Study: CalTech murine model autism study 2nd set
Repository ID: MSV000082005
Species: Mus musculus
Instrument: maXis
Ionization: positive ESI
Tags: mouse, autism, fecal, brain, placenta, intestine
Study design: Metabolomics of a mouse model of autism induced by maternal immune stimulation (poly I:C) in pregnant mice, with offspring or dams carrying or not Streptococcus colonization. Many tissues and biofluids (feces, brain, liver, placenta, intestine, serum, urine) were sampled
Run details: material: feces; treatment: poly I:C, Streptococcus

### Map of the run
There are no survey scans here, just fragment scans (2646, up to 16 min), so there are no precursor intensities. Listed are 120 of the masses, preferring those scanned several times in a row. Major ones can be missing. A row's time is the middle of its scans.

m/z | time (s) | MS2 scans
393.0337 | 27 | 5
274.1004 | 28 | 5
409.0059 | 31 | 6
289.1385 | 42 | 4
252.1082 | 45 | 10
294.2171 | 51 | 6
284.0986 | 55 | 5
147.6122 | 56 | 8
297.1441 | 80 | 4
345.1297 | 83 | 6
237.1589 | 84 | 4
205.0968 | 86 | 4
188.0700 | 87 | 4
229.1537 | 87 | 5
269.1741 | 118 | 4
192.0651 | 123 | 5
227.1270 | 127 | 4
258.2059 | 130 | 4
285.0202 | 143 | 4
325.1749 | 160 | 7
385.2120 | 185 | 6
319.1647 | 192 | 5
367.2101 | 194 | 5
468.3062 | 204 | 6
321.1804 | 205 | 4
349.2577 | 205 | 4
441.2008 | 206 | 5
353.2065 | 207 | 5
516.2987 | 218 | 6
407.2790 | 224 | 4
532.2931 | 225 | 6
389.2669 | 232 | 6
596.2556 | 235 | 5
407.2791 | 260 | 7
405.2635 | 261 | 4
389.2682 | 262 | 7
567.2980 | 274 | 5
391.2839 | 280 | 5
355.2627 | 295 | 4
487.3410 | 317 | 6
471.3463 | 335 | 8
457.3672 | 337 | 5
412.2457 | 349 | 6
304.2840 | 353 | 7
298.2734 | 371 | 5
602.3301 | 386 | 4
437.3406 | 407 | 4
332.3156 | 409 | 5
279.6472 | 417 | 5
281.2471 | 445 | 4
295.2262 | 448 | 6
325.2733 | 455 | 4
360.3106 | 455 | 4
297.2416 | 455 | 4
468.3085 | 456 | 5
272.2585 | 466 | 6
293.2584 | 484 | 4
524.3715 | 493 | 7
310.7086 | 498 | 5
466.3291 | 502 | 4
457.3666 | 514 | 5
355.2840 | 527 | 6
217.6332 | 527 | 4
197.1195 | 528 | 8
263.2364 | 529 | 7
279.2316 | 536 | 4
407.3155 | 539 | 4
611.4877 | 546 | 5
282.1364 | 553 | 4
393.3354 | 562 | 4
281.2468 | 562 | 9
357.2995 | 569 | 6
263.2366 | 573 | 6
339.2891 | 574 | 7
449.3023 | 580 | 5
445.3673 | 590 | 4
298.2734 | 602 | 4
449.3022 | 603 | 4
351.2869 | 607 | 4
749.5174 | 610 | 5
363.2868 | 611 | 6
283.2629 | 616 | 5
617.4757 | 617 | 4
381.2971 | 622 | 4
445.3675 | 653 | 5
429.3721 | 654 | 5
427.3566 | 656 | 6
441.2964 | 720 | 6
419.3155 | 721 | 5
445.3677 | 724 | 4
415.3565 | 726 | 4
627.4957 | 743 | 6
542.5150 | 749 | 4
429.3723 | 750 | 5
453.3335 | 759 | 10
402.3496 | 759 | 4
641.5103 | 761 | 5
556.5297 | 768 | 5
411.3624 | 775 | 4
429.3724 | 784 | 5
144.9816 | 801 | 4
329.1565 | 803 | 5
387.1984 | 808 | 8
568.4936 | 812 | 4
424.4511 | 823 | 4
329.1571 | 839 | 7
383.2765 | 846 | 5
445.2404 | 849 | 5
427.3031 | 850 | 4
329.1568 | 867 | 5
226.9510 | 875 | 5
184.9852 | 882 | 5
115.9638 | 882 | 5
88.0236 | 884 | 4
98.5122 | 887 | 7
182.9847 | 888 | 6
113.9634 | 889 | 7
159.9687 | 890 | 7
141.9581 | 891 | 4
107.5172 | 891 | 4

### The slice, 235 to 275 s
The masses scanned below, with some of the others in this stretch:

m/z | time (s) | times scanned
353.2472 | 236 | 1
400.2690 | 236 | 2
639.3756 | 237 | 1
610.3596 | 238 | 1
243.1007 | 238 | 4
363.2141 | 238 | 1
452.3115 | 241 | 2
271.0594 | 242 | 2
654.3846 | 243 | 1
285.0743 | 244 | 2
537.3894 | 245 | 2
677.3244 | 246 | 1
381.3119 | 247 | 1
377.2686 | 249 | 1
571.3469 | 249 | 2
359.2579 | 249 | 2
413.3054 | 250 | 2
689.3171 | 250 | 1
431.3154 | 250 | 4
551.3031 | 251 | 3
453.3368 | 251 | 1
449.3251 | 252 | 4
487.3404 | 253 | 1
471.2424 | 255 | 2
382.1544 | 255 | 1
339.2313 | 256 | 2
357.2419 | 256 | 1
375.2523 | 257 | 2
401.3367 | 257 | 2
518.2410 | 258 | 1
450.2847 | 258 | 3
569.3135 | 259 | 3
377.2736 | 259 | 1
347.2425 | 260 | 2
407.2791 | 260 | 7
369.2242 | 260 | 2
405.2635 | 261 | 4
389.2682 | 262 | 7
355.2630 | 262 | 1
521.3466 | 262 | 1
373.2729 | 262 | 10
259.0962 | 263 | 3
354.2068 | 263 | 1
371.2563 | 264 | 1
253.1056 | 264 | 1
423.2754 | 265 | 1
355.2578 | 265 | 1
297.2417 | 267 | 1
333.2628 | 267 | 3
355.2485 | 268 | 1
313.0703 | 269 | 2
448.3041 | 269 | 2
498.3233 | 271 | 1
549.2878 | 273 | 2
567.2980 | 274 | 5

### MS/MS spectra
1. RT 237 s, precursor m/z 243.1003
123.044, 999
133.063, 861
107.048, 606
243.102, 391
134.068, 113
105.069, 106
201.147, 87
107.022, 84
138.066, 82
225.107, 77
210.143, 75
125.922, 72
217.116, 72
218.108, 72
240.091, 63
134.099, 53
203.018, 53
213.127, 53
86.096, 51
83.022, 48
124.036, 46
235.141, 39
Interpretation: The ion is C15H15O3+. A better scan would help confirm this.

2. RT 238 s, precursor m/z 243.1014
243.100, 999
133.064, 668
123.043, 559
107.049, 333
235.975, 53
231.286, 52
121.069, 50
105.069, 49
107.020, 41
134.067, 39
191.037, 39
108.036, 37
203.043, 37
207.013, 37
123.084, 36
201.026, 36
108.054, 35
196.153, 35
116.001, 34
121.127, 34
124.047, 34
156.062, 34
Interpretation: Likely formula C15H14O3 ([M+H]+, ion C15H15O3+). A better scan would help confirm this.
Assigned peaks:
- 105.069 = C8H9+
- 107.049 = C7H7O+
- 123.043 = C7H7O2+
- 133.064 = C9H9O+
- 243.100 = C15H15O3+ (precursor)
Structure candidates for C15H14O3 [M+H]+, most likely first:
- Equol, Oc1ccc(C2COc3cc(O)ccc3C2)cc1 (0.31)
- 3-(3-hydroxyphenyl)-3,4-dihydro-2H-1-benzopyran-7-ol, Oc1cccc(C2COc3cc(O)ccc3C2)c1 (0.03)
- other (0.66)

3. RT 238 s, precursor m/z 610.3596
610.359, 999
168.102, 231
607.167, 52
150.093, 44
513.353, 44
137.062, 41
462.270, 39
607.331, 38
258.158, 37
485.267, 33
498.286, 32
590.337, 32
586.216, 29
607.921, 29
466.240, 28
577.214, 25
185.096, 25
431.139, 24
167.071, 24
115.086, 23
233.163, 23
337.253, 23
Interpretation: Low-mass fragments fit 168.102 C9H14NO2+, 115.086 C5H11N2O+. Formula: undetermined. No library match.

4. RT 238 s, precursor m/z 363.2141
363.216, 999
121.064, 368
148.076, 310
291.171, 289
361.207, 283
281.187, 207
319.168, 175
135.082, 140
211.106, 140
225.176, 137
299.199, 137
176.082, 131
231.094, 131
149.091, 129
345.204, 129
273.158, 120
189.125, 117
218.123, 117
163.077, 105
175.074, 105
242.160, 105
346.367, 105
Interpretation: Precursor loses H2O to 345.204. Formula: undetermined. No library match.

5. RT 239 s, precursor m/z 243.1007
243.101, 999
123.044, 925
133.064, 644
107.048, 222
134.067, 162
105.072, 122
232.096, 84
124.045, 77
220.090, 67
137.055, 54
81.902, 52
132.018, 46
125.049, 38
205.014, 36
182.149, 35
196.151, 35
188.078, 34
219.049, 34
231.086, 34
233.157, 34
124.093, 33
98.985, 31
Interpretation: Likely formula C15H14O3 ([M+H]+, ion C15H15O3+). A better scan would help confirm this.
Assigned peaks:
- 123.044 = C7H7O2+
- 133.064 = C9H9O+
- 243.101 = C15H15O3+ (precursor)
Structure candidates for C15H14O3 [M+H]+, most likely first:
- Equol, Oc1ccc(C2COc3cc(O)ccc3C2)cc1 (0.19)
- 3-(3-hydroxyphenyl)-3,4-dihydro-2H-1-benzopyran-7-ol, Oc1cccc(C2COc3cc(O)ccc3C2)c1 (0.04)
- other (0.77)

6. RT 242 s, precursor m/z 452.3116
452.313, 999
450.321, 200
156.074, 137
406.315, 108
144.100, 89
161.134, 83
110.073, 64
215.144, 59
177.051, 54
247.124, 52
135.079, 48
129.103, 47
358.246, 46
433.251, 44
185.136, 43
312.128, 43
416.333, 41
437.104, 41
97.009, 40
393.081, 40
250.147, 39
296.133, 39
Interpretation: Tentative composition C24H42N3O5+. A better scan would help confirm this.

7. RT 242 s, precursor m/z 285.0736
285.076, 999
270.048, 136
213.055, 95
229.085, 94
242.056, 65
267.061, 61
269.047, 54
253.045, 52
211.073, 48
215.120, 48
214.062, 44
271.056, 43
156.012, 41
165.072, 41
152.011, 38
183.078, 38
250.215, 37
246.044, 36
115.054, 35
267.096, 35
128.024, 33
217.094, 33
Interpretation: Precursor loses C2H2O3 to 211.073. Low-mass fragments fit 115.054 C9H7+. Formula: undetermined. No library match.

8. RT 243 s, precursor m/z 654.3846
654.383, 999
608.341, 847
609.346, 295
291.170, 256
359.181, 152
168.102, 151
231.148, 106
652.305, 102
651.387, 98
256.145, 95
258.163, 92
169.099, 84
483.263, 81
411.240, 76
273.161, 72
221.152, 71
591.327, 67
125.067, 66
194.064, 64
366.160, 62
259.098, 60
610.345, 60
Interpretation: Precursor loses C2H6O to 608.341. Formula: undetermined. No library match.

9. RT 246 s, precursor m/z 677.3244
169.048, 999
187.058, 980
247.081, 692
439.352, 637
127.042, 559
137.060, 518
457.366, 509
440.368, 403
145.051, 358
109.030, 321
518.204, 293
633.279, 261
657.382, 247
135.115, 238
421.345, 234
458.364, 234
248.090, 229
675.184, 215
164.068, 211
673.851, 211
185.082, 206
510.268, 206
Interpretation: Low-mass fragments fit 145.051 C7H5N4+. Formula: undetermined. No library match.

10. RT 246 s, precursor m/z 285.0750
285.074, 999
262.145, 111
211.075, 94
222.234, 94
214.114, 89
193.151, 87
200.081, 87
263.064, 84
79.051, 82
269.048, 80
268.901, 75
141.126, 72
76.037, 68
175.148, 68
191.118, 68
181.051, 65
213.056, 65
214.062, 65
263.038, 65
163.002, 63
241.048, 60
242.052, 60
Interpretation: Tentative composition C16H13O5+.

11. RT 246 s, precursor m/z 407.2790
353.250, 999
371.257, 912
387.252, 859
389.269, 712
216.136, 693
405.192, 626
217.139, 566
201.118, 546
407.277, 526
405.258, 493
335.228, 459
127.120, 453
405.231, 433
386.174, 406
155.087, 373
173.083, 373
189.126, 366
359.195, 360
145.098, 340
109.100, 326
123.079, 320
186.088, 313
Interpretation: Likely formula C24H38O5 ([M+H]+, ion C24H39O5+).

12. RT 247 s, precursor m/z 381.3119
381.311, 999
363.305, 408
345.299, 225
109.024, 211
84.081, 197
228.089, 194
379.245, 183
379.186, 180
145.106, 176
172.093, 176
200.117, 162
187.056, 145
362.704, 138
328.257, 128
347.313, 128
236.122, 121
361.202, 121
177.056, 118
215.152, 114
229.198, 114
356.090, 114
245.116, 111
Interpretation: Low-mass fragments fit 84.081 C5H10N+. Formula: undetermined. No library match.

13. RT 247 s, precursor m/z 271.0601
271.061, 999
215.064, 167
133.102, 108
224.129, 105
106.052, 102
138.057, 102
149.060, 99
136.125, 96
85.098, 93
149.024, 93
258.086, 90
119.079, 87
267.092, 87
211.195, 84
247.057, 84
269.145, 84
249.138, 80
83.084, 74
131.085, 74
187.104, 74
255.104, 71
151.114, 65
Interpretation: Tentative composition C15H11O5+. A better scan would help confirm this.

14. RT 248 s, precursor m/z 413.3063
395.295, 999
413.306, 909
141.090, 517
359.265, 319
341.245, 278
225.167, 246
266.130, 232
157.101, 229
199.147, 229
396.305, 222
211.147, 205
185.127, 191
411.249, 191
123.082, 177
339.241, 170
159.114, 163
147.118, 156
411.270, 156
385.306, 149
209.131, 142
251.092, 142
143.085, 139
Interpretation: The ion is C27H41O3+. A better scan would help confirm this.

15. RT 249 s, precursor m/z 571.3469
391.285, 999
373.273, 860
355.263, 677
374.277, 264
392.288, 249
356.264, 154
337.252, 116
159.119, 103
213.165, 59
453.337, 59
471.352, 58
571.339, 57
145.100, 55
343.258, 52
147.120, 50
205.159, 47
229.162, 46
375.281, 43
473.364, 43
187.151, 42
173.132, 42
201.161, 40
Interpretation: Tentative composition C30H51O10+. The call may need more than this one scan.
Assigned peaks:
- 145.100 = C11H13+
- 173.132 = C13H17+
- 205.159 = C14H21O+
- 373.273 = C24H37O3+
- 391.285 = C24H39O4+

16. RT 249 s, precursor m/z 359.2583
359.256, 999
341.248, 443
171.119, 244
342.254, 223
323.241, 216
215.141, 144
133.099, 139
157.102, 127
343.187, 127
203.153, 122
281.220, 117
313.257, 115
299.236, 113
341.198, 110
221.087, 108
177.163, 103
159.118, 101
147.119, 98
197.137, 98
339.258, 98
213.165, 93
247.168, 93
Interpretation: The ion is C23H35O3+.

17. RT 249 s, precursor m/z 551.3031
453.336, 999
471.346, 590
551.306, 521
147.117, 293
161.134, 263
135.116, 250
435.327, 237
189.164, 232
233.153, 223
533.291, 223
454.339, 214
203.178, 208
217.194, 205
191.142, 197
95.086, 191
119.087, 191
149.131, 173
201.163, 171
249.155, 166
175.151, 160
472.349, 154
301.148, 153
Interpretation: Tentative composition C30H47O7S+.
Assigned peaks:
- 95.086 = C7H11+
- 135.116 = C10H15+
- 147.117 = C11H15+
- 149.131 = C11H17+
- 175.151 = C10H23S+
- 189.164 = C14H21+
- 191.142 = C13H19O+
- 201.163 = C15H21+
- 203.178 = C15H23+
- 233.153 = C15H21O2+
- 435.327 = C27H47O2S+
- 453.336 = C30H45O3+ (loss of H2O4S)
- 471.346 = C30H47O4+ (loss of SO3)
- 533.291 = C30H45O6S+ (loss of H2O)
- 551.306 = C30H47O7S+ (precursor)

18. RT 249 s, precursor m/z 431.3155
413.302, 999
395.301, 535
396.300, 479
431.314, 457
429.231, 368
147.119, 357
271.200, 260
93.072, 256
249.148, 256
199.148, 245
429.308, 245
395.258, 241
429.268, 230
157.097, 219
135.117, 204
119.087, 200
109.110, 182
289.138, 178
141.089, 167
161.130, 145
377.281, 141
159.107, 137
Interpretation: The ion is C27H43O4+. Some main peaks are unassigned, so the spectrum may be mixed.

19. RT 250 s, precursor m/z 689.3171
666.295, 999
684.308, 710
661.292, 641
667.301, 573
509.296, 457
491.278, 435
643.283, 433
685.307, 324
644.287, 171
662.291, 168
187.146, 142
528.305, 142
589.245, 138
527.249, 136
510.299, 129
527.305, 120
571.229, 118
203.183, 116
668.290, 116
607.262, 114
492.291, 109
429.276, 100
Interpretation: Formula: undetermined. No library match.

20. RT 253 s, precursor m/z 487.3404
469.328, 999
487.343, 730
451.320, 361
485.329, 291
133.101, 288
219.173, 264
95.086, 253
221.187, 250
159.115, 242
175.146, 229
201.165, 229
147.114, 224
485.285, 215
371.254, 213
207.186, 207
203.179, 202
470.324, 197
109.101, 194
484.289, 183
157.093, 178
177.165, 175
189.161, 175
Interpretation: The ion is C30H47O5+.

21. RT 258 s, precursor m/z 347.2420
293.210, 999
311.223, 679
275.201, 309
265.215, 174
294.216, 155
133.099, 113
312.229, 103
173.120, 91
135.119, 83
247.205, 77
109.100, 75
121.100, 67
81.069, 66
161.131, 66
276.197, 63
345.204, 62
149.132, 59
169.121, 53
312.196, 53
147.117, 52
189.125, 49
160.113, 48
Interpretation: Likely formula C18H34O6 ([M+H]+, ion C18H35O6+).
Assigned peaks:
- 109.100 = C8H13+
- 147.117 = C11H15+
- 149.132 = C11H17+
- 247.205 = C17H27O+
- 265.215 = C17H29O2+
- 275.201 = C18H27O2+
- 293.210 = C18H29O3+ (loss of 3 H2O)
Structure candidates for C18H34O6 [M+H]+, most likely first:
- Phloionic acid, O=C(O)CCCCCCCC(O)C(O)CCCCCCCC(=O)O (0.46)
- 13-(2,3-dihydroxycyclopentyl)-6,7-dihydroxytridecanoic acid, O=C(O)CCCCC(O)C(O)CCCCCCC1CCC(O)C1O (0.03)
- other (0.51)

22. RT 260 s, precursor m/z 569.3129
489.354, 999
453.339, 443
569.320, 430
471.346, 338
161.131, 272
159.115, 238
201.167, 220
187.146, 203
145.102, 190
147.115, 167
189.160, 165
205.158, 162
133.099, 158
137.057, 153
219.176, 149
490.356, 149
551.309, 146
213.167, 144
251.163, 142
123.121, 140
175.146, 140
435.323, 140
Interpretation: Tentative composition C30H49O8S+.

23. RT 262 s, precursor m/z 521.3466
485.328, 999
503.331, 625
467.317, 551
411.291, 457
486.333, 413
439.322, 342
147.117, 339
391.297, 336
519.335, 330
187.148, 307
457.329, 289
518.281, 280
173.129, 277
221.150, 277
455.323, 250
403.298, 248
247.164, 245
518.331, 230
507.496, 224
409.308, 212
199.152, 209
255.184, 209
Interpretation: Tentative composition C30H49O7+.

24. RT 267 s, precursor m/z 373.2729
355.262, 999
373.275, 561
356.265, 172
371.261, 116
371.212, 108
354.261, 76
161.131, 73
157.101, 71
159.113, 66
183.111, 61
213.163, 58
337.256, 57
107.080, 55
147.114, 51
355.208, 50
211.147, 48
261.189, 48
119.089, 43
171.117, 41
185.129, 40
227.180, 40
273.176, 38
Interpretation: Likely formula C24H36O3 ([M+H]+, ion C24H37O3+).
Assigned peaks:
- 157.101 = C12H13+
- 161.131 = C12H17+
- 171.117 = C13H15+
- 211.147 = C16H19+
- 213.163 = C16H21+
- 355.262 = C24H35O2+ (loss of H2O)
- 373.275 = C24H37O3+ (precursor)

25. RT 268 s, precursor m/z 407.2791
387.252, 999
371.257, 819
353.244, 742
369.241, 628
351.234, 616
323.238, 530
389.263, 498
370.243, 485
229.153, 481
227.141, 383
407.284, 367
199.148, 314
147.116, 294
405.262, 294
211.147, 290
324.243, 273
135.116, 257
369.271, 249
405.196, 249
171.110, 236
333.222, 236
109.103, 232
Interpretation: Likely formula C24H38O5 ([M+H]+, ion C24H39O5+).

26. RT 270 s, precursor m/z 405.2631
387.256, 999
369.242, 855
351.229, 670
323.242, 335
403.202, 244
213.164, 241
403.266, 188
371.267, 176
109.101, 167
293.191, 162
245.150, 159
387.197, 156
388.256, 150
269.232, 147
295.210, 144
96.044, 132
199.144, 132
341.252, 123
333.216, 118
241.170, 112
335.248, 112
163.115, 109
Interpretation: Likely formula C24H36O5 ([M+H]+, ion C24H37O5+).

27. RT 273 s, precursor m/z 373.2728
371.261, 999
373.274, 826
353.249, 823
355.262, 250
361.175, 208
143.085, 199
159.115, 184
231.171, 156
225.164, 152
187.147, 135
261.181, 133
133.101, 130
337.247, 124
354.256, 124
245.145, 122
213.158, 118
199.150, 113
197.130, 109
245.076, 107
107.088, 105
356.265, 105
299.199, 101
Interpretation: The ion is C24H37O3+.

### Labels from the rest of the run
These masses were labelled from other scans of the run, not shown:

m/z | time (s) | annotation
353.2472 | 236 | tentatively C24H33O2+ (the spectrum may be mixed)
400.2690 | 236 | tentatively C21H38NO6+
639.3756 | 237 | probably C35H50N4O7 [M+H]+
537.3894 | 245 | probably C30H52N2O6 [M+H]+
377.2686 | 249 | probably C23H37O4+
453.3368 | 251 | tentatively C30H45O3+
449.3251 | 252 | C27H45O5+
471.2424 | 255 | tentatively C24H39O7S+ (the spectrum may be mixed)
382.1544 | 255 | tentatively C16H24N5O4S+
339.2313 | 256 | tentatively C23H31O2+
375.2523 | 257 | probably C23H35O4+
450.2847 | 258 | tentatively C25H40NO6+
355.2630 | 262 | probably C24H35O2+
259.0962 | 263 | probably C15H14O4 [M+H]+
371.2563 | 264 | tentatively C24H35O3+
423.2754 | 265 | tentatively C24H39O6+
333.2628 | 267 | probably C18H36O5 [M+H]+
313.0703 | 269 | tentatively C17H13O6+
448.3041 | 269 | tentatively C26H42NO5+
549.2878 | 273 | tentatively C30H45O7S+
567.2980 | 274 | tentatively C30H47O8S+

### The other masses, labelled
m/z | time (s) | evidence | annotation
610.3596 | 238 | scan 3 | not assigned
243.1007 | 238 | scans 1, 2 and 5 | probably C15H14O3 [M+H]+
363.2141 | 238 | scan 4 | not assigned
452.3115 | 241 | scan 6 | tentatively C24H42N3O5+
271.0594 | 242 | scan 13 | tentatively C15H11O5+
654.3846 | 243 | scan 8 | not assigned
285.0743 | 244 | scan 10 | tentatively C16H13O5+
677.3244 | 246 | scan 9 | not assigned
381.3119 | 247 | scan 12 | not assigned
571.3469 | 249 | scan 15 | tentatively C30H51O10+
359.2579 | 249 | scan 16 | probably C23H35O3+
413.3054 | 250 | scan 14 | probably C27H41O3+
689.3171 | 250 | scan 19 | not assigned
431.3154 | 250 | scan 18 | probably C27H43O4+ (the spectrum may be mixed)
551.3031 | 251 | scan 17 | tentatively C30H47O7S+
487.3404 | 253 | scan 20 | probably C30H47O5+
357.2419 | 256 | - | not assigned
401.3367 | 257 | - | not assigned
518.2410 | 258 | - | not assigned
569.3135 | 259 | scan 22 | tentatively C30H49O8S+
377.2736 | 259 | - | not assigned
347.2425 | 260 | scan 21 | probably C18H34O6 [M+H]+
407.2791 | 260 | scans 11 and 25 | probably C24H38O5 [M+H]+
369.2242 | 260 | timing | probably [M+Na]+ of the molecule that gives 347.2425 (C18H34O6)
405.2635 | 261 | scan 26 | probably C24H36O5 [M+H]+
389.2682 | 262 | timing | probably [M+H-H2O]+ of the molecule that gives 407.2791 (C24H38O5)
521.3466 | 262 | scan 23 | tentatively C30H49O7+
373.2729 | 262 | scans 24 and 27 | probably C24H36O3 [M+H]+
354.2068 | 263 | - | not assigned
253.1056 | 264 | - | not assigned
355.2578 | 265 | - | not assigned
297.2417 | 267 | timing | probably [M+H-2H2O]+ of the molecule that gives 333.2628 (C18H36O5)
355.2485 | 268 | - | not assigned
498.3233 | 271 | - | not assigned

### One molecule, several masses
- At 260 s, 2 masses probably come from one molecule, C18H34O6: 347.2425 [M+H]+ and 369.2242 [M+Na]+.
- At 260 s, 2 masses probably come from one molecule, C24H38O5: 407.2791 [M+H]+ and 389.2682 [M+H-H2O]+.
- At 267 s, 2 masses probably come from one molecule, C18H36O5: 333.2628 [M+H]+ and 297.2417 [M+H-2H2O]+.